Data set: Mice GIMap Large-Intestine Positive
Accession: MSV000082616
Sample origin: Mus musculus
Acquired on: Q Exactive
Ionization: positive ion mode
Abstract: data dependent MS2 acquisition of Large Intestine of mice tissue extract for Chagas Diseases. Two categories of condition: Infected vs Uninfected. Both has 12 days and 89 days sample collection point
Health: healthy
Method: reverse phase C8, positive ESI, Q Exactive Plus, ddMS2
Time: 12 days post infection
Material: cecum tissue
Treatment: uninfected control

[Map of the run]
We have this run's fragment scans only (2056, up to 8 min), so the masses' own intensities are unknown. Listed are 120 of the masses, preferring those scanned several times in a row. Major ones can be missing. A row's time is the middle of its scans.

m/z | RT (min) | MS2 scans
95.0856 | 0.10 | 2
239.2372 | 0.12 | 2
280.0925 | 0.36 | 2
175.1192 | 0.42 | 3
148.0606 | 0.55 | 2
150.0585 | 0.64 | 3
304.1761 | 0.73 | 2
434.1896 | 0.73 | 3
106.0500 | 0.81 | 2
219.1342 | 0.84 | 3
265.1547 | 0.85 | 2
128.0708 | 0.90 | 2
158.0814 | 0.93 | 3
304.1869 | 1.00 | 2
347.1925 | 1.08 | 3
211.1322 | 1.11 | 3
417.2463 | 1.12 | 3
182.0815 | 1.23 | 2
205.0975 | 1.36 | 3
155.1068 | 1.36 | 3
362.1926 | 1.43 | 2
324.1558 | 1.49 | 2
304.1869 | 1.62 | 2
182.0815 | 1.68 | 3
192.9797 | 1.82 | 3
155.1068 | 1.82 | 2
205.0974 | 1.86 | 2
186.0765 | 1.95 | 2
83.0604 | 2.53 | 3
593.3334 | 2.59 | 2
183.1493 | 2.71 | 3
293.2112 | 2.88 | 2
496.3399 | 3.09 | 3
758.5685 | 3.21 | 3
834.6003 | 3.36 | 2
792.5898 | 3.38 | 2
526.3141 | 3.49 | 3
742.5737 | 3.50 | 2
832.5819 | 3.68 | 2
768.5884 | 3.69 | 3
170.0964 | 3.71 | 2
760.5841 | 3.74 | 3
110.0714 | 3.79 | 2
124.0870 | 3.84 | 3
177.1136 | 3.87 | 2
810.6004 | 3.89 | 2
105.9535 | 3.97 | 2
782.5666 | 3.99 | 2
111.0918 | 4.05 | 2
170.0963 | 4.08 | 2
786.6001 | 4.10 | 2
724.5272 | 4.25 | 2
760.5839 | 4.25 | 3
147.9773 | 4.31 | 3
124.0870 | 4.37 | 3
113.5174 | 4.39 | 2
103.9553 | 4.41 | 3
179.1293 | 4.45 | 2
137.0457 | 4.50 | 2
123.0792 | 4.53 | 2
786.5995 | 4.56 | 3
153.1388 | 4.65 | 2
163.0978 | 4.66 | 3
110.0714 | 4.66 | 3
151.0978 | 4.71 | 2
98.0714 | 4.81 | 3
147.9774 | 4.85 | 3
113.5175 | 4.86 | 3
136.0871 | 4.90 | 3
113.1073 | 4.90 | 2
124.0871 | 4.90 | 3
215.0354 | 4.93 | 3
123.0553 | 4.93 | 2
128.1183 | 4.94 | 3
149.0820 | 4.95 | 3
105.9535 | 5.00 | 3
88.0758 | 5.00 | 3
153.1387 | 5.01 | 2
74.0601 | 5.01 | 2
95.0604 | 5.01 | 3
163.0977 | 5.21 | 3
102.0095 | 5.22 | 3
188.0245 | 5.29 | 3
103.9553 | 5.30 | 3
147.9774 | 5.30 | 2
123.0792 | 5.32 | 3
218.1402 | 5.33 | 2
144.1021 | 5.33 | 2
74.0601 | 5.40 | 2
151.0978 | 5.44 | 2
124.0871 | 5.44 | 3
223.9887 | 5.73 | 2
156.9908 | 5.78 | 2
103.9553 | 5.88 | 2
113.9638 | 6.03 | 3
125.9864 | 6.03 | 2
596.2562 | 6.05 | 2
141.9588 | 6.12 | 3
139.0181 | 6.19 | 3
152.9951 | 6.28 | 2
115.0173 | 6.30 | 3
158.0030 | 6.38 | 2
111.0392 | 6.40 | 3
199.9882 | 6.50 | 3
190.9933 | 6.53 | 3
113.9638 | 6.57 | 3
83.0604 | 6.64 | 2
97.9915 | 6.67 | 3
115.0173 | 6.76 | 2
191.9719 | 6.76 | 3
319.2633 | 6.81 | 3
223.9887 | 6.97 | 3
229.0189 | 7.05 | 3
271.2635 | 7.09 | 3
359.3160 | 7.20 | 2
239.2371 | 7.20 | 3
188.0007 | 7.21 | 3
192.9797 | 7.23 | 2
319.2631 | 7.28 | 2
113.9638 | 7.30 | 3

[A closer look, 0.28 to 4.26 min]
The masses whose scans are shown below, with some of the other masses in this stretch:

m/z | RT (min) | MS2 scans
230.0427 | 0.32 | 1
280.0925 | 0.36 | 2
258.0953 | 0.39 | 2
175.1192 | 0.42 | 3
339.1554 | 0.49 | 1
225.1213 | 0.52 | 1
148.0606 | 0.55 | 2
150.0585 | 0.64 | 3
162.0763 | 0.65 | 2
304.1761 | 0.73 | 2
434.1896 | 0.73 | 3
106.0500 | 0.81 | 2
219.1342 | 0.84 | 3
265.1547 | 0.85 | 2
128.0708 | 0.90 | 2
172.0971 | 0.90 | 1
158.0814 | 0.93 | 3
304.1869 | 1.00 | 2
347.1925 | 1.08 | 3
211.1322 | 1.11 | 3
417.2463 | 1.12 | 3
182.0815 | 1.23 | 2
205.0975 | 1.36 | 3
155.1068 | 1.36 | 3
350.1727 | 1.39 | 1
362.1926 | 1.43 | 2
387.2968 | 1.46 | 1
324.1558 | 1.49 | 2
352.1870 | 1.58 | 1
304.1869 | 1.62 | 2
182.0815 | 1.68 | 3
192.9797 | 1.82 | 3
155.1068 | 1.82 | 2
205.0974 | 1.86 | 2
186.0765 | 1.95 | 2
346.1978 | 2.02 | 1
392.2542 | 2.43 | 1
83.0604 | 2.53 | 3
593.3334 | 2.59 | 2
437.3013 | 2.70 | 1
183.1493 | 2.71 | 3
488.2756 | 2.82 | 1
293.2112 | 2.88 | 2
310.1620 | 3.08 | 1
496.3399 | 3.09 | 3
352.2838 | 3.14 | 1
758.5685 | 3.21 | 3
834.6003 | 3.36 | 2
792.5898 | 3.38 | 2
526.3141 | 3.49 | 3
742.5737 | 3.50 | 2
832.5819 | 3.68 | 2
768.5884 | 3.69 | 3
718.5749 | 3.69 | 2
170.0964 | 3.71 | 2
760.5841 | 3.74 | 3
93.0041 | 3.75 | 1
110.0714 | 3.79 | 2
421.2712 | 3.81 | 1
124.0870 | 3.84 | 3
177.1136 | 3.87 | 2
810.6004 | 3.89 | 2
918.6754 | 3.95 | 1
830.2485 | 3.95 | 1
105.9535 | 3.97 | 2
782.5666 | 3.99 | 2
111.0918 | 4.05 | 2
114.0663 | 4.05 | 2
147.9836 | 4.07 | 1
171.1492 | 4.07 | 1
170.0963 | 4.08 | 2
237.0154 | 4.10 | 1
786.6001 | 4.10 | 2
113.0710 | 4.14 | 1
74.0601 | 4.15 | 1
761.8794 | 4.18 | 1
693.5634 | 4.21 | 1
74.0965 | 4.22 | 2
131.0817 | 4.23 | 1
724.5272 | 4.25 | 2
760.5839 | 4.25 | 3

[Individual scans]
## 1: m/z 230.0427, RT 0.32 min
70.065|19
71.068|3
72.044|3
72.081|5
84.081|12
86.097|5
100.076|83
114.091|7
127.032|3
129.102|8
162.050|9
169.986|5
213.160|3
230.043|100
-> Ion formula probably C10H9NNaO4+. This ion alone may not settle the call.

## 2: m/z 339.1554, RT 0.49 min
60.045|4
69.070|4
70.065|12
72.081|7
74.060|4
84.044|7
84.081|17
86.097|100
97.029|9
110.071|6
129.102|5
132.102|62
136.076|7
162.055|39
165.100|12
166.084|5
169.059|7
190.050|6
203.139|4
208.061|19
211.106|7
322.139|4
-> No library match. Candidate ion formulas, none certain: C16H23N2O6+ 0.71. If right, neutral C16H22N2O6, [M+H]+. Under C16H23N2O6+: peaks explained: 208.061 C10H10NO4+, 203.139 C9H19N2O3+, 190.050 C10H8NO3+, 162.055 C9H8NO2+, 136.076 C8H10NO+, 132.102 C6H14NO2+, 129.102 C6H13N2O+, 97.029 C5H5O2+, 86.097 C5H12N+, 84.081 C5H10N+, 84.044 C4H6NO+, 74.060 C3H8NO+, 72.081 C4H10N+, 70.065 C4H8N+, 69.070 C5H9+, 60.045 C2H6NO+.

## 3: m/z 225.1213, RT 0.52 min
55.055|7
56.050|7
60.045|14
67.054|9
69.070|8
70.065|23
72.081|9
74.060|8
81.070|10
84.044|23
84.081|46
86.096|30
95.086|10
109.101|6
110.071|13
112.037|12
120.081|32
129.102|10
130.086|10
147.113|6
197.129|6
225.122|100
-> C9H18N2NaO3+; most likely C9H18N2O3 as [M+Na]+. No structure assigned.
Fragment ions: 225.122 C9H18N2NaO3+ (precursor); 147.113 C6H15N2O2+ (loss of C3H3NaO); 130.086 C6H12NO2+ (loss of C3H6NNaO); 129.102 C6H13N2O+ (loss of C3H5NaO2); 120.081 C8H10N+; 112.037 C3H7NNaO2+ (loss of C6H11NO); 109.101 C8H13+ (loss of CH5N2NaO3); 95.086 C7H11+ (loss of C2H7N2NaO3); 86.096 C5H12N+ (loss of C4H6NNaO3); 84.081 C5H10N+ (loss of C4H8NNaO3); 84.044 C4H6NO+ (loss of C5H12NNaO2); 81.070 C6H9+ (loss of C3H9N2NaO3); 74.060 C3H8NO+ (loss of C6H10NNaO2); 72.081 C4H10N+ (loss of C5H8NNaO3); 70.065 C4H8N+ (loss of C5H10NNaO3); 69.070 C5H9+ (loss of C4H9N2NaO3); 67.054 C5H7+ (loss of C4H11N2NaO3); 60.045 C2H6NO+ (loss of C7H12NNaO2); 56.050 C3H6N+ (loss of C6H12NNaO3); 55.055 C4H7+ (loss of C5H11N2NaO3)

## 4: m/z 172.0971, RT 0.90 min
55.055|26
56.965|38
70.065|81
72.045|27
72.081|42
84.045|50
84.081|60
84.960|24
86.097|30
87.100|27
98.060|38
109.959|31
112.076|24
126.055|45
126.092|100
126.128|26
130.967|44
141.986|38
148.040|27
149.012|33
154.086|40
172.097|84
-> C8H14NO3+; most likely C8H13NO3 as [M+H]+. No structure assigned.
Fragment ions: 172.097 C8H14NO3+ (precursor); 154.086 C8H12NO2+ (loss of H2O); 126.092 C7H12NO+ (loss of CH2O2); 126.055 C6H8NO2+ (loss of C2H6O); 112.076 C6H10NO+ (loss of C2H4O2); 98.060 C5H8NO+ (loss of C3H6O2); 86.097 C5H12N+ (loss of C3H2O3); 84.081 C5H10N+ (loss of C3H4O3); 84.045 C4H6NO+ (loss of C4H8O2); 72.081 C4H10N+ (loss of C4H4O3); 72.045 C3H6NO+ (loss of C5H8O2); 70.065 C4H8N+ (loss of C4H6O3); 55.055 C4H7+ (loss of C4H7NO3)

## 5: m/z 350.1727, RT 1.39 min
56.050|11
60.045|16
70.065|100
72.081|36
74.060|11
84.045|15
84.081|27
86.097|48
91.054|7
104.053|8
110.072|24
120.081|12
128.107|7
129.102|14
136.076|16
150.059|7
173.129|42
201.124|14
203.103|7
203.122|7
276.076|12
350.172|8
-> C14H28N3O5S+; most likely C14H27N3O5S as [M+H]+. No structure assigned. Class: Carboxylic acids and derivatives.
Fragment ions: 350.172 C14H28N3O5S+ (precursor); 203.122 C9H19N2OS+ (loss of C5H9NO4); 203.103 C8H15N2O4+ (loss of C6H13NOS); 201.124 C9H17N2O3+ (loss of C5H11NO2S); 173.129 C8H17N2O2+ (loss of C6H11NO3S); 150.059 C5H12NO2S+; 136.076 C8H10NO+; 129.102 C6H13N2O+; 128.107 C7H14NO+; 120.081 C8H10N+; 110.072 C5H8N3+; 104.053 C4H10NS+; 91.054 C7H7+; 86.097 C5H12N+; 84.081 C5H10N+; 84.045 C4H6NO+; 74.060 C3H8NO+; 72.081 C4H10N+; 70.065 C4H8N+; 60.045 C2H6NO+; 56.050 C3H6N+

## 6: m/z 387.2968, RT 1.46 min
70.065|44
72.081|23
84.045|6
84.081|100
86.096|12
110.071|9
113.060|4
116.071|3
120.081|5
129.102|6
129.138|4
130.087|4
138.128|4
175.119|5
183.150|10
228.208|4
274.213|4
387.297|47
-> C19H39N4O4+; most likely C19H38N4O4 as [M+H]+. No structure assigned. Class: Carboxylic acids and derivatives.
Fragment ions: 387.297 C19H39N4O4+ (precursor); 183.150 C10H19N2O+; 175.119 C6H15N4O2+; 138.128 C9H16N+; 129.138 C7H17N2+; 129.102 C6H13N2O+; 120.081 C8H10N+; 110.071 C5H8N3+; 86.096 C5H12N+; 84.081 C5H10N+; 84.045 C4H6NO+; 72.081 C4H10N+; 70.065 C4H8N+
Candidates for C19H38N4O4 [M+H]+, with the chance of each: 0.05 CCC(C)C(NC(=O)C(NC(=O)C(N)CCCCN(C)C)C(C)C)C(=O)O (in silico); 0.05 CC(C)CC(NC(=O)C(NC(=O)C(N)CCCCN(C)C)C(C)C)C(=O)O (in silico); 0.90 something else

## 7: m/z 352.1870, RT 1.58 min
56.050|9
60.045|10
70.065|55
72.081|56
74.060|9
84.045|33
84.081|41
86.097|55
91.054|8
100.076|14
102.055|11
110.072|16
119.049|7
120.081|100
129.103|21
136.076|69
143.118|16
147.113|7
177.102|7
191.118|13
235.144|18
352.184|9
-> Tentatively Val-Ala-Tyr, CC(NC(=O)C(N)C(C)C)C(=O)NC(Cc1ccc(O)cc1)C(=O)O or a related isomer (C17H25N3O5, [M+H]+).
Fragment ions: 352.184 C17H26N3O5+ (precursor); 235.144 C13H19N2O2+ (loss of C4H7NO3); 191.118 C11H15N2O+ (loss of C6H11NO4); 177.102 C10H13N2O+ (loss of C7H13NO4); 147.113 C6H15N2O2+; 143.118 C7H15N2O+; 136.076 C8H10NO+; 129.103 C6H13N2O+; 120.081 C8H10N+; 119.049 C8H7O+; 110.072 C5H8N3+; 102.055 C4H8NO2+; 100.076 C5H10NO+; 91.054 C7H7+; 86.097 C5H12N+; 84.081 C5H10N+; 84.045 C4H6NO+; 74.060 C3H8NO+; 72.081 C4H10N+; 70.065 C4H8N+; 60.045 C2H6NO+; 56.050 C3H6N+
Candidates for C17H25N3O5 [M+H]+, with the chance of each: 0.36 Val-Ala-Tyr, CC(NC(=O)C(N)C(C)C)C(=O)NC(Cc1ccc(O)cc1)C(=O)O; 0.03 Ala-Val-Tyr, CC(N)C(=O)NC(C(=O)NC(Cc1ccc(O)cc1)C(=O)O)C(C)C; 0.61 something else

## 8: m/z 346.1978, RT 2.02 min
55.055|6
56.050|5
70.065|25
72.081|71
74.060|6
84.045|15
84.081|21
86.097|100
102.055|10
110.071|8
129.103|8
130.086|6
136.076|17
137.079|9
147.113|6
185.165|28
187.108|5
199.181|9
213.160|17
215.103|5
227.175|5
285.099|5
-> Ion formula probably C15H28N3O6+. This ion alone may not settle the call.
Fragment ions: 227.175 C12H23N2O2+ (loss of C3H5NO4); 215.103 C9H15N2O4+ (loss of C6H13NO2); 213.160 C11H21N2O2+ (loss of C4H7NO4); 199.181 C11H23N2O+ (loss of C4H5NO5); 187.108 C8H15N2O3+ (loss of C7H13NO3); 185.165 C10H21N2O+ (loss of C5H7NO5); 147.113 C6H15N2O2+ (loss of C9H13NO4); 136.076 C8H10NO+; 130.086 C6H12NO2+; 129.103 C6H13N2O+; 110.071 C5H8N3+; 102.055 C4H8NO2+; 86.097 C5H12N+; 84.081 C5H10N+; 84.045 C4H6NO+; 74.060 C3H8NO+; 72.081 C4H10N+; 70.065 C4H8N+; 56.050 C3H6N+; 55.055 C4H7+

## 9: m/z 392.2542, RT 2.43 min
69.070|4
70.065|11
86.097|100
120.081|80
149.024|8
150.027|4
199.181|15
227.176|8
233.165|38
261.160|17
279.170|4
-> C21H34N3O4+; most likely C21H33N3O4 as [M+H]+. No structure assigned. Class: Polypeptides.
Fragment ions: 279.170 C15H23N2O3+ (loss of C6H11NO); 261.160 C15H21N2O2+ (loss of C6H13NO2); 233.165 C14H21N2O+ (loss of C7H13NO3); 227.176 C12H23N2O2+ (loss of C9H11NO2); 199.181 C11H23N2O+ (loss of C10H11NO3); 149.024 C8H5O3+; 120.081 C8H10N+; 86.097 C5H12N+; 70.065 C4H8N+; 69.070 C5H9+
Candidates for C21H33N3O4 [M+H]+, with the chance of each: 0.09 Ile-Phe-Ile, CCC(C)C(N)C(=O)NC(Cc1ccccc1)C(=O)NC(C(=O)O)C(C)CC; 0.07 Leu-Phe-Ile, CCC(C)C(NC(=O)C(Cc1ccccc1)NC(=O)C(N)CC(C)C)C(=O)O; 0.05 Leu-Phe-Leu, CC(C)CC(N)C(=O)NC(Cc1ccccc1)C(=O)NC(CC(C)C)C(=O)O; 0.03 Ile-Phe-Leu, CCC(C)C(N)C(=O)NC(Cc1ccccc1)C(=O)NC(CC(C)C)C(=O)O; 0.76 something else

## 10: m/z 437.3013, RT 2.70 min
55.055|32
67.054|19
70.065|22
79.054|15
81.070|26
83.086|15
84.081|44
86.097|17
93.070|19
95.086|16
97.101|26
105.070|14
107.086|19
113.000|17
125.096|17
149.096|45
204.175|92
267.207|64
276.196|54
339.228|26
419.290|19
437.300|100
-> C24H41N2O5+; most likely C24H40N2O5 as [M+H]+. No structure assigned. A better scan would help confirm this.
Fragment ions: 437.300 C24H41N2O5+ (precursor); 419.290 C24H39N2O4+ (loss of H2O); 339.228 C18H31N2O4+ (loss of C6H10O); 276.196 C17H26NO2+ (loss of C7H15NO3); 267.207 C15H27N2O2+ (loss of C9H14O3); 204.175 C14H22N+; 149.096 C10H13O+; 125.096 C8H13O+; 107.086 C8H11+; 105.070 C8H9+; 97.101 C7H13+; 95.086 C7H11+; 93.070 C7H9+; 86.097 C5H12N+; 84.081 C5H10N+; 83.086 C6H11+; 81.070 C6H9+; 79.054 C6H7+; 70.065 C4H8N+; 67.054 C5H7+; 55.055 C4H7+

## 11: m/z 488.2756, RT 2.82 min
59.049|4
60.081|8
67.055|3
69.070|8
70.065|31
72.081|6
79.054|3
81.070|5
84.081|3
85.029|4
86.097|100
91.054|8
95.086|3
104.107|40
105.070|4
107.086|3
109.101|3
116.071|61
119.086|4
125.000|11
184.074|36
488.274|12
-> Lipid: LPC 16:4 (C24H42NO7P, [M+H]+). The chain is known only by its carbons and double bonds.
Fragment ions: 488.274 C24H43NO7P+ (precursor); 184.074 C5H15NO4P+; 125.000 C2H6O4P+; 119.086 C9H11+; 116.071 C5H10NO2+; 104.107 C5H14NO+; 91.054 C7H7+; 86.097 C5H12N+; 81.070 C6H9+; 72.081 C4H10N+; 70.065 C4H8N+; 69.070 C5H9+; 60.081 C3H10N+

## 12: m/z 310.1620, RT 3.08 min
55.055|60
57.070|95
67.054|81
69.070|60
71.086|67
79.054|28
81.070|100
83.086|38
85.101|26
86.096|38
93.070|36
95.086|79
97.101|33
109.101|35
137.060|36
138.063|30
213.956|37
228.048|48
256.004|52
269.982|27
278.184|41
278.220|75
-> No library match. Candidate ion formulas, none certain: C20H24NS+ 0.10. Fragments with one fitting formula: 109.101 C8H13+, 97.101 C7H13+, 95.086 C7H11+, 93.070 C7H9+, 86.096 C5H12N+, 85.101 C6H13+, 83.086 C6H11+, 81.070 C6H9+, 79.054 C6H7+, 71.086 C5H11+, 69.070 C5H9+, 67.054 C5H7+, 57.070 C4H9+, 55.055 C4H7+.

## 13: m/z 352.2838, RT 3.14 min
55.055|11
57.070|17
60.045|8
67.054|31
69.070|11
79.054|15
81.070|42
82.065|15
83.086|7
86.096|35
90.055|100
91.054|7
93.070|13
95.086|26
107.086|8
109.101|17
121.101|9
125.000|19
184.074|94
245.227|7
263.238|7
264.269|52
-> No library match. No confident formula. Fragments with one fitting formula: 121.101 C9H13+, 109.101 C8H13+, 107.086 C8H11+, 95.086 C7H11+, 93.070 C7H9+, 91.054 C7H7+, 90.055 C3H8NO2+, 86.096 C5H12N+, 83.086 C6H11+, 82.065 C5H8N+, 81.070 C6H9+, 79.054 C6H7+, 69.070 C5H9+, 67.054 C5H7+, 60.045 C2H6NO+, 57.070 C4H9+, 55.055 C4H7+.

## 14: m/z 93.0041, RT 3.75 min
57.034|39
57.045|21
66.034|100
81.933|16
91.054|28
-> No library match. No confident formula.

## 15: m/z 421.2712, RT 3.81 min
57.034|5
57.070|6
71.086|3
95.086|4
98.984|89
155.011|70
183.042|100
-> Ion formula probably C21H42O6P+.
Fragment ions: 183.042 C5H12O5P+; 155.011 C3H8O5P+; 98.984 H4O4P+; 57.070 C4H9+; 57.034 C3H5O+

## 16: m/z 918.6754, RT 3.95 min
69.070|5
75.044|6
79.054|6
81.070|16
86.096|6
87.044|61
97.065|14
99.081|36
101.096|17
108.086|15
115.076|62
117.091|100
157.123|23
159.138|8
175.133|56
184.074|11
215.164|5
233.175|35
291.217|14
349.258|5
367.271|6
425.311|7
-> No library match. No confident formula. Fragments with one fitting formula: 157.123 C9H17O2+, 117.091 C6H13O2+, 115.076 C6H11O2+, 101.096 C6H13O+, 99.081 C6H11O+, 97.065 C6H9O+, 87.044 C4H7O2+, 86.096 C5H12N+, 81.070 C6H9+, 79.054 C6H7+, 75.044 C3H7O2+, 69.070 C5H9+.

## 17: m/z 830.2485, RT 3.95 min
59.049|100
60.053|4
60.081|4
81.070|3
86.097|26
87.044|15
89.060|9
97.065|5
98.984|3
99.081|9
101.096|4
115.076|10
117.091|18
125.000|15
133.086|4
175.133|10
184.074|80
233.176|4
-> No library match. No confident formula. Fragments with one fitting formula: 117.091 C6H13O2+, 115.076 C6H11O2+, 99.081 C6H11O+, 89.060 C4H9O2+, 87.044 C4H7O2+, 86.097 C5H12N+, 59.049 C3H7O+.

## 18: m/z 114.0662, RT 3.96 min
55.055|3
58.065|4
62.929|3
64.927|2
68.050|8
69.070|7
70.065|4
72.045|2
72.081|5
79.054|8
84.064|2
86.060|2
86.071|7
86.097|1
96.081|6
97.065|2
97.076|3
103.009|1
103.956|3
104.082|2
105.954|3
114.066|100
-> Ion formula C4H8N3O+; adduct and structure open.

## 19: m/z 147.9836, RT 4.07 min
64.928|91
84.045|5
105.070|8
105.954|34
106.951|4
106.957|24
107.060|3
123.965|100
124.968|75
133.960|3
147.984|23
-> Likely inorganic or metal-containing ion.

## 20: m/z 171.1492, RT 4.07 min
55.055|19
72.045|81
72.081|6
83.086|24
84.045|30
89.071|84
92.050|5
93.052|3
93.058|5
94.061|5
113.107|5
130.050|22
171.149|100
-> C9H19N2O+; most likely C9H18N2O as [M+H]+. No structure assigned.
Fragment ions: 171.149 C9H19N2O+ (precursor); 113.107 C6H13N2+ (loss of C3H6O); 92.050 C6H6N+; 89.071 C3H9N2O+ (loss of C6H10); 84.045 C4H6NO+ (loss of C5H13N); 83.086 C6H11+ (loss of C3H8N2O); 72.081 C4H10N+ (loss of C5H9NO); 72.045 C3H6NO+ (loss of C6H13N); 55.055 C4H7+ (loss of C5H12N2O)
Candidates for C9H18N2O [M+H]+, with the chance of each: 0.45 3-Cyclohexyl-1,1-dimethylurea, CN(C)C(=O)NC1CCCCC1; 0.55 something else

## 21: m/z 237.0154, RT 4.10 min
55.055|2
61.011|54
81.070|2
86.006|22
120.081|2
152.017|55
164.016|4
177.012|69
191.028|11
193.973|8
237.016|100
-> Tentatively 2-(4,5-dihydro-1,3-thiazol-2-yl)-1,3-benzothiazol-6-ol, Oc1ccc2nc(C3=NCCS3)sc2c1 (C10H8N2OS2, [M+H]+). Class: Benzothiazoles.
Fragment ions: 237.016 C10H9N2OS2+ (precursor); 191.028 C9H7N2OS+ (loss of CH2S); 177.012 C8H5N2OS+ (loss of C2H4S); 164.016 C8H6NOS+ (loss of C2H3NS); 152.017 C7H6NOS+ (loss of C3H3NS); 86.006 C3H4NS+ (loss of C7H5NOS); 61.011 C2H5S+ (loss of C8H4N2OS)
Candidates for C10H8N2OS2 [M+H]+, with the chance of each: 0.52 2-(4,5-dihydro-1,3-thiazol-2-yl)-1,3-benzothiazol-6-ol, Oc1ccc2nc(C3=NCCS3)sc2c1; 0.04 2-(4,5-dihydro-1,3-thiazol-2-yl)-1,2-benzothiazol-3-one, O=c1c2ccccc2sn1C1=NCCS1; 0.04 2-(4,5-dihydro-1,3-thiazol-2-yl)-1,3-benzothiazol-4-ol, Oc1cccc2sc(C3=NCCS3)nc12; 0.40 something else

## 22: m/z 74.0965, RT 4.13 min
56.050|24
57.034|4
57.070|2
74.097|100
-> Ion formula probably C4H12N+. May be an in-source fragment.

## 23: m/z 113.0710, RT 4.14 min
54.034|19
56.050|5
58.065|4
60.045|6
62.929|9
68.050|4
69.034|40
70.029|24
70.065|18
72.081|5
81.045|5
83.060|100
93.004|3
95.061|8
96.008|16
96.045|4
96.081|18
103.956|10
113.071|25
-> C5H9N2O+; most likely C5H8N2O as [M+H]+. No structure assigned.
Fragment ions: 113.071 C5H9N2O+ (precursor); 96.045 C5H6NO+ (loss of NH3); 95.061 C5H7N2+ (loss of H2O); 83.060 C4H7N2+ (loss of CH2O); 81.045 C4H5N2+ (loss of CH4O); 70.065 C4H8N+ (loss of HNCO); 70.029 C3H4NO+ (loss of C2H5N); 69.034 C4H5O+ (loss of CH4N2); 60.045 C2H6NO+ (loss of C3H3N); 58.065 C3H8N+ (loss of C2HNO); 56.050 C3H6N+ (loss of C2H3NO); 54.034 C3H4N+ (loss of C2H5NO)
Candidates for C5H8N2O [M+H]+, with the chance of each: 0.13 2H-pyrimidin-1-ylmethanol, OCN1C=CC=NC1; 0.87 something else

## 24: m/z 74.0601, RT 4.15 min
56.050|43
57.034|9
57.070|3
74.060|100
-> Tentatively Aminoacetone, CC(=O)CN (C3H7NO, [M+H]+).
Fragment ions: 74.060 C3H8NO+ (precursor); 57.034 C3H5O+ (loss of NH3); 56.050 C3H6N+ (loss of H2O)
Candidates for C3H7NO [M+H]+, with the chance of each: 0.52 Aminoacetone, CC(=O)CN; 0.48 something else

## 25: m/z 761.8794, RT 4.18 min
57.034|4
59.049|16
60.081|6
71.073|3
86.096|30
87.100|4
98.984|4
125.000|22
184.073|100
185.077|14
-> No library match. No confident formula. Fragments with one fitting formula: 86.096 C5H12N+, 60.081 C3H10N+, 59.049 C3H7O+.

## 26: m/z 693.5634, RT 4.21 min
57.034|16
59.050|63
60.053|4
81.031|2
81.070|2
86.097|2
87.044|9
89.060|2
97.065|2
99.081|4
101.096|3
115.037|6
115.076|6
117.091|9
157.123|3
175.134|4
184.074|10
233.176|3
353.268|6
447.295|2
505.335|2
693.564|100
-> Ion formula probably C40H78NaO7+. A better scan would help confirm this.
Fragment ions: 693.564 C40H78NaO7+ (precursor); 233.176 C12H25O4+; 175.134 C9H19O3+; 117.091 C6H13O2+; 115.076 C6H11O2+; 115.037 C3H8NaO3+; 99.081 C6H11O+; 87.044 C4H7O2+; 59.050 C3H7O+; 57.034 C3H5O+

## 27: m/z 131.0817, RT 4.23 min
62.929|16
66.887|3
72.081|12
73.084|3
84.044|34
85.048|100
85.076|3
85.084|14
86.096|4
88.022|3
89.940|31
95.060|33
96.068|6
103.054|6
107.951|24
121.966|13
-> Ion formula probably C5H11N2O2+. Some main peaks are unassigned, so the spectrum may be mixed.

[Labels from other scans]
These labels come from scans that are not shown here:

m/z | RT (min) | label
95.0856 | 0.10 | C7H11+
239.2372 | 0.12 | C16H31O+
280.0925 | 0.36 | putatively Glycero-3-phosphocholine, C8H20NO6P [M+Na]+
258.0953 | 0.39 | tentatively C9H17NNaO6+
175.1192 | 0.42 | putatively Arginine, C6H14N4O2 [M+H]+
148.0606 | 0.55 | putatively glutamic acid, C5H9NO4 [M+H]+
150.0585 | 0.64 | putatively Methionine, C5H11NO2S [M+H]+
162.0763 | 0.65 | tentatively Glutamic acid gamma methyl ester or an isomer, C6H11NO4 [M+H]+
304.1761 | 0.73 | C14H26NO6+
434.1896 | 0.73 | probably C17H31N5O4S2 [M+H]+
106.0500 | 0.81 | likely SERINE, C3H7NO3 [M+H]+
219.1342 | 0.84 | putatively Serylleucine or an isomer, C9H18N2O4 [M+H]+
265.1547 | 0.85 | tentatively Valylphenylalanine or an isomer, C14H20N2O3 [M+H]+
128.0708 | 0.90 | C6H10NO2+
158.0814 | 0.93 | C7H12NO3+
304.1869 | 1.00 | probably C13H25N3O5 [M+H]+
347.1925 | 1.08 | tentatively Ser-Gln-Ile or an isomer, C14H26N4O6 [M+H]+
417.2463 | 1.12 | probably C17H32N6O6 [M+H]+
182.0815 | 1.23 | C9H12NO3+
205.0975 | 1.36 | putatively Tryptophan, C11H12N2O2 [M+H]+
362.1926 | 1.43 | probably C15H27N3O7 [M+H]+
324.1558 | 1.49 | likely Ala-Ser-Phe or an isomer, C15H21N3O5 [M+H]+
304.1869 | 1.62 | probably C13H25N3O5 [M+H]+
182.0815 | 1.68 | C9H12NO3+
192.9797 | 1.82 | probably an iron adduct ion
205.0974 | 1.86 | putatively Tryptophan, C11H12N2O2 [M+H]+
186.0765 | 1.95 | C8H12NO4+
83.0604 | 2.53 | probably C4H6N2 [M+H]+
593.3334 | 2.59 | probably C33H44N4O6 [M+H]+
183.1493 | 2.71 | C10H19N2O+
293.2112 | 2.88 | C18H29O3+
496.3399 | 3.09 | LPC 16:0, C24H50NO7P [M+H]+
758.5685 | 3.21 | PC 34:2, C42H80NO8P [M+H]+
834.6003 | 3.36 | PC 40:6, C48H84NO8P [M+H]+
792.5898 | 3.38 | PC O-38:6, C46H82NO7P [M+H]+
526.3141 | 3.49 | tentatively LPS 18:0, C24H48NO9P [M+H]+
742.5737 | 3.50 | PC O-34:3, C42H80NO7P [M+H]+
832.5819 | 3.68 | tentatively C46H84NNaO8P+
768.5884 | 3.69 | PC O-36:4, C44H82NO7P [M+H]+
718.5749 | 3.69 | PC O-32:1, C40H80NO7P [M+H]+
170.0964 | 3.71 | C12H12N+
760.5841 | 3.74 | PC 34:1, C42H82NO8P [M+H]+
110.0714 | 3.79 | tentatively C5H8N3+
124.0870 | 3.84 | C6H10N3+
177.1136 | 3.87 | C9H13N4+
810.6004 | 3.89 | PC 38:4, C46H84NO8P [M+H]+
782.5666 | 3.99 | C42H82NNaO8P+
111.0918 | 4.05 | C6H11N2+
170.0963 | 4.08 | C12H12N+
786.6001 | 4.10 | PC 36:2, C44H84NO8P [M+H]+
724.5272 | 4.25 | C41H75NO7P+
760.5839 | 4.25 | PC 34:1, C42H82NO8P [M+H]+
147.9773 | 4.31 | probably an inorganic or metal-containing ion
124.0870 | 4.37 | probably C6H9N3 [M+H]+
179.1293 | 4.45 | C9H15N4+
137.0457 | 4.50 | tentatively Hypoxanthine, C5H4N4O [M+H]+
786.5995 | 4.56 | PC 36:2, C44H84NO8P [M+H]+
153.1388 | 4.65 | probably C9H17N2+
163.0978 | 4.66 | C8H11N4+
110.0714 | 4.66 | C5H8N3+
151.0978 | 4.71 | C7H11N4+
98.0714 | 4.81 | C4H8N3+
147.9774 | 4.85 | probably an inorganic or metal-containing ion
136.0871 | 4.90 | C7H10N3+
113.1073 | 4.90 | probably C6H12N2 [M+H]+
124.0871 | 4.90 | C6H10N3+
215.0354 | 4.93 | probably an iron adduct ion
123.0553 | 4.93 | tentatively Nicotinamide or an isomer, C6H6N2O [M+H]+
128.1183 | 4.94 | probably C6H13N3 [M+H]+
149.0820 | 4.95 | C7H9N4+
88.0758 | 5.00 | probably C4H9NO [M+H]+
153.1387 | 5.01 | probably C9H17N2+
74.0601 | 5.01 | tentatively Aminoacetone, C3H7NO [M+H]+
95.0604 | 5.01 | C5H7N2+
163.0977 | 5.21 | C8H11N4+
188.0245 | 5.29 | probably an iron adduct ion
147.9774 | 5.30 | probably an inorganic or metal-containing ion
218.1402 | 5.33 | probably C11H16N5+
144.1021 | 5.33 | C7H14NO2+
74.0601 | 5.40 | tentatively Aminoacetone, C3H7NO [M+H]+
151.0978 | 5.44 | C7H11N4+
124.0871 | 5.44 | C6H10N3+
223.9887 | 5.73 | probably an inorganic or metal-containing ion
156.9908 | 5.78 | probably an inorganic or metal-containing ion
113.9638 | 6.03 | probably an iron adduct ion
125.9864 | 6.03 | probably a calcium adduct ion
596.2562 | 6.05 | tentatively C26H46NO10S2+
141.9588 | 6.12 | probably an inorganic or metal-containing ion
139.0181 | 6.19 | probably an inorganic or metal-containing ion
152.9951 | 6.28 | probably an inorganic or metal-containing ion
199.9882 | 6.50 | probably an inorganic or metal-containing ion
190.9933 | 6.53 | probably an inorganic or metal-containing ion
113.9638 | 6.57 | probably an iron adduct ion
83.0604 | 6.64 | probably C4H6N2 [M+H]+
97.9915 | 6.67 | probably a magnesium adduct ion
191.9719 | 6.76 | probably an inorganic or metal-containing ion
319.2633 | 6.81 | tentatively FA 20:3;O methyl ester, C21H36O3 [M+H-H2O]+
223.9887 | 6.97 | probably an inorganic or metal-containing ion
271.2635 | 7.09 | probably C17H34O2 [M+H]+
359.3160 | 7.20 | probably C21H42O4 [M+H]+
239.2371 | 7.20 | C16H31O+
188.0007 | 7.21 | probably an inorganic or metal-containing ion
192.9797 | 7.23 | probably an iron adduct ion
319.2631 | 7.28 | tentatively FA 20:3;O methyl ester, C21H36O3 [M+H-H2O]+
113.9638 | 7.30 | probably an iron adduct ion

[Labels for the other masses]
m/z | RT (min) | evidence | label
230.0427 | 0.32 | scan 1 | tentatively C10H9NNaO4+
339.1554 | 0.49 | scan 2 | unlabelled
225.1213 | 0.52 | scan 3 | probably C9H18N2O3 [M+Na]+
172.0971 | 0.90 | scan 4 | probably C8H13NO3 [M+H]+
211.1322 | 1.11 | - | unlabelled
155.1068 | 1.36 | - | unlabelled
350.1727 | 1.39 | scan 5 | probably C14H27N3O5S [M+H]+
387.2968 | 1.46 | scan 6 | probably C19H38N4O4 [M+H]+
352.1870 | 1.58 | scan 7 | tentatively Val-Ala-Tyr or an isomer, C17H25N3O5 [M+H]+
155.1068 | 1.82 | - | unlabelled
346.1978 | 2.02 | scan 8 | tentatively C15H28N3O6+
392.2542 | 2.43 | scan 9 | probably C21H33N3O4 [M+H]+
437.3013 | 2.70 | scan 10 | probably C24H40N2O5 [M+H]+
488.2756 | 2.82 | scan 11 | LPC 16:4, C24H42NO7P [M+H]+
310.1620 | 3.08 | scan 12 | unlabelled
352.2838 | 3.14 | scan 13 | unlabelled
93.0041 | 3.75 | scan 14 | unlabelled
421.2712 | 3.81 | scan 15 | tentatively C21H42O6P+
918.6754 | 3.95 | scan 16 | unlabelled
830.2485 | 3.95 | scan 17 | unlabelled
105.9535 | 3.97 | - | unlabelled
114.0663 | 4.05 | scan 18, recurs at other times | probably C4H8N3O+ (perhaps background, or a peak's tail)
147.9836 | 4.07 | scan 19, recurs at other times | probably an inorganic or metal-containing ion (perhaps background, or a peak's tail)
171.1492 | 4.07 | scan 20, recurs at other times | probably C9H18N2O [M+H]+ (perhaps background, or a peak's tail)
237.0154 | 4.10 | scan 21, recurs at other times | tentatively 2-(4,5-dihydro-1,3-thiazol-2-yl)-1,3-benzothiazol-6-ol, C10H8N2OS2 [M+H]+ (perhaps background, or a peak's tail)
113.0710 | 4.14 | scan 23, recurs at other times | probably C5H8N2O [M+H]+ (perhaps background, or a peak's tail)
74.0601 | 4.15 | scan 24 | tentatively Aminoacetone, C3H7NO [M+H]+
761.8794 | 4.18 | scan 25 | unlabelled
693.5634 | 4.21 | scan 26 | tentatively C40H78NaO7+
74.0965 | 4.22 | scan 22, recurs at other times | tentatively C4H12N+ (perhaps background, or a peak's tail)
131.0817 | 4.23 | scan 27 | tentatively C5H11N2O2+ (the spectrum may be mixed)
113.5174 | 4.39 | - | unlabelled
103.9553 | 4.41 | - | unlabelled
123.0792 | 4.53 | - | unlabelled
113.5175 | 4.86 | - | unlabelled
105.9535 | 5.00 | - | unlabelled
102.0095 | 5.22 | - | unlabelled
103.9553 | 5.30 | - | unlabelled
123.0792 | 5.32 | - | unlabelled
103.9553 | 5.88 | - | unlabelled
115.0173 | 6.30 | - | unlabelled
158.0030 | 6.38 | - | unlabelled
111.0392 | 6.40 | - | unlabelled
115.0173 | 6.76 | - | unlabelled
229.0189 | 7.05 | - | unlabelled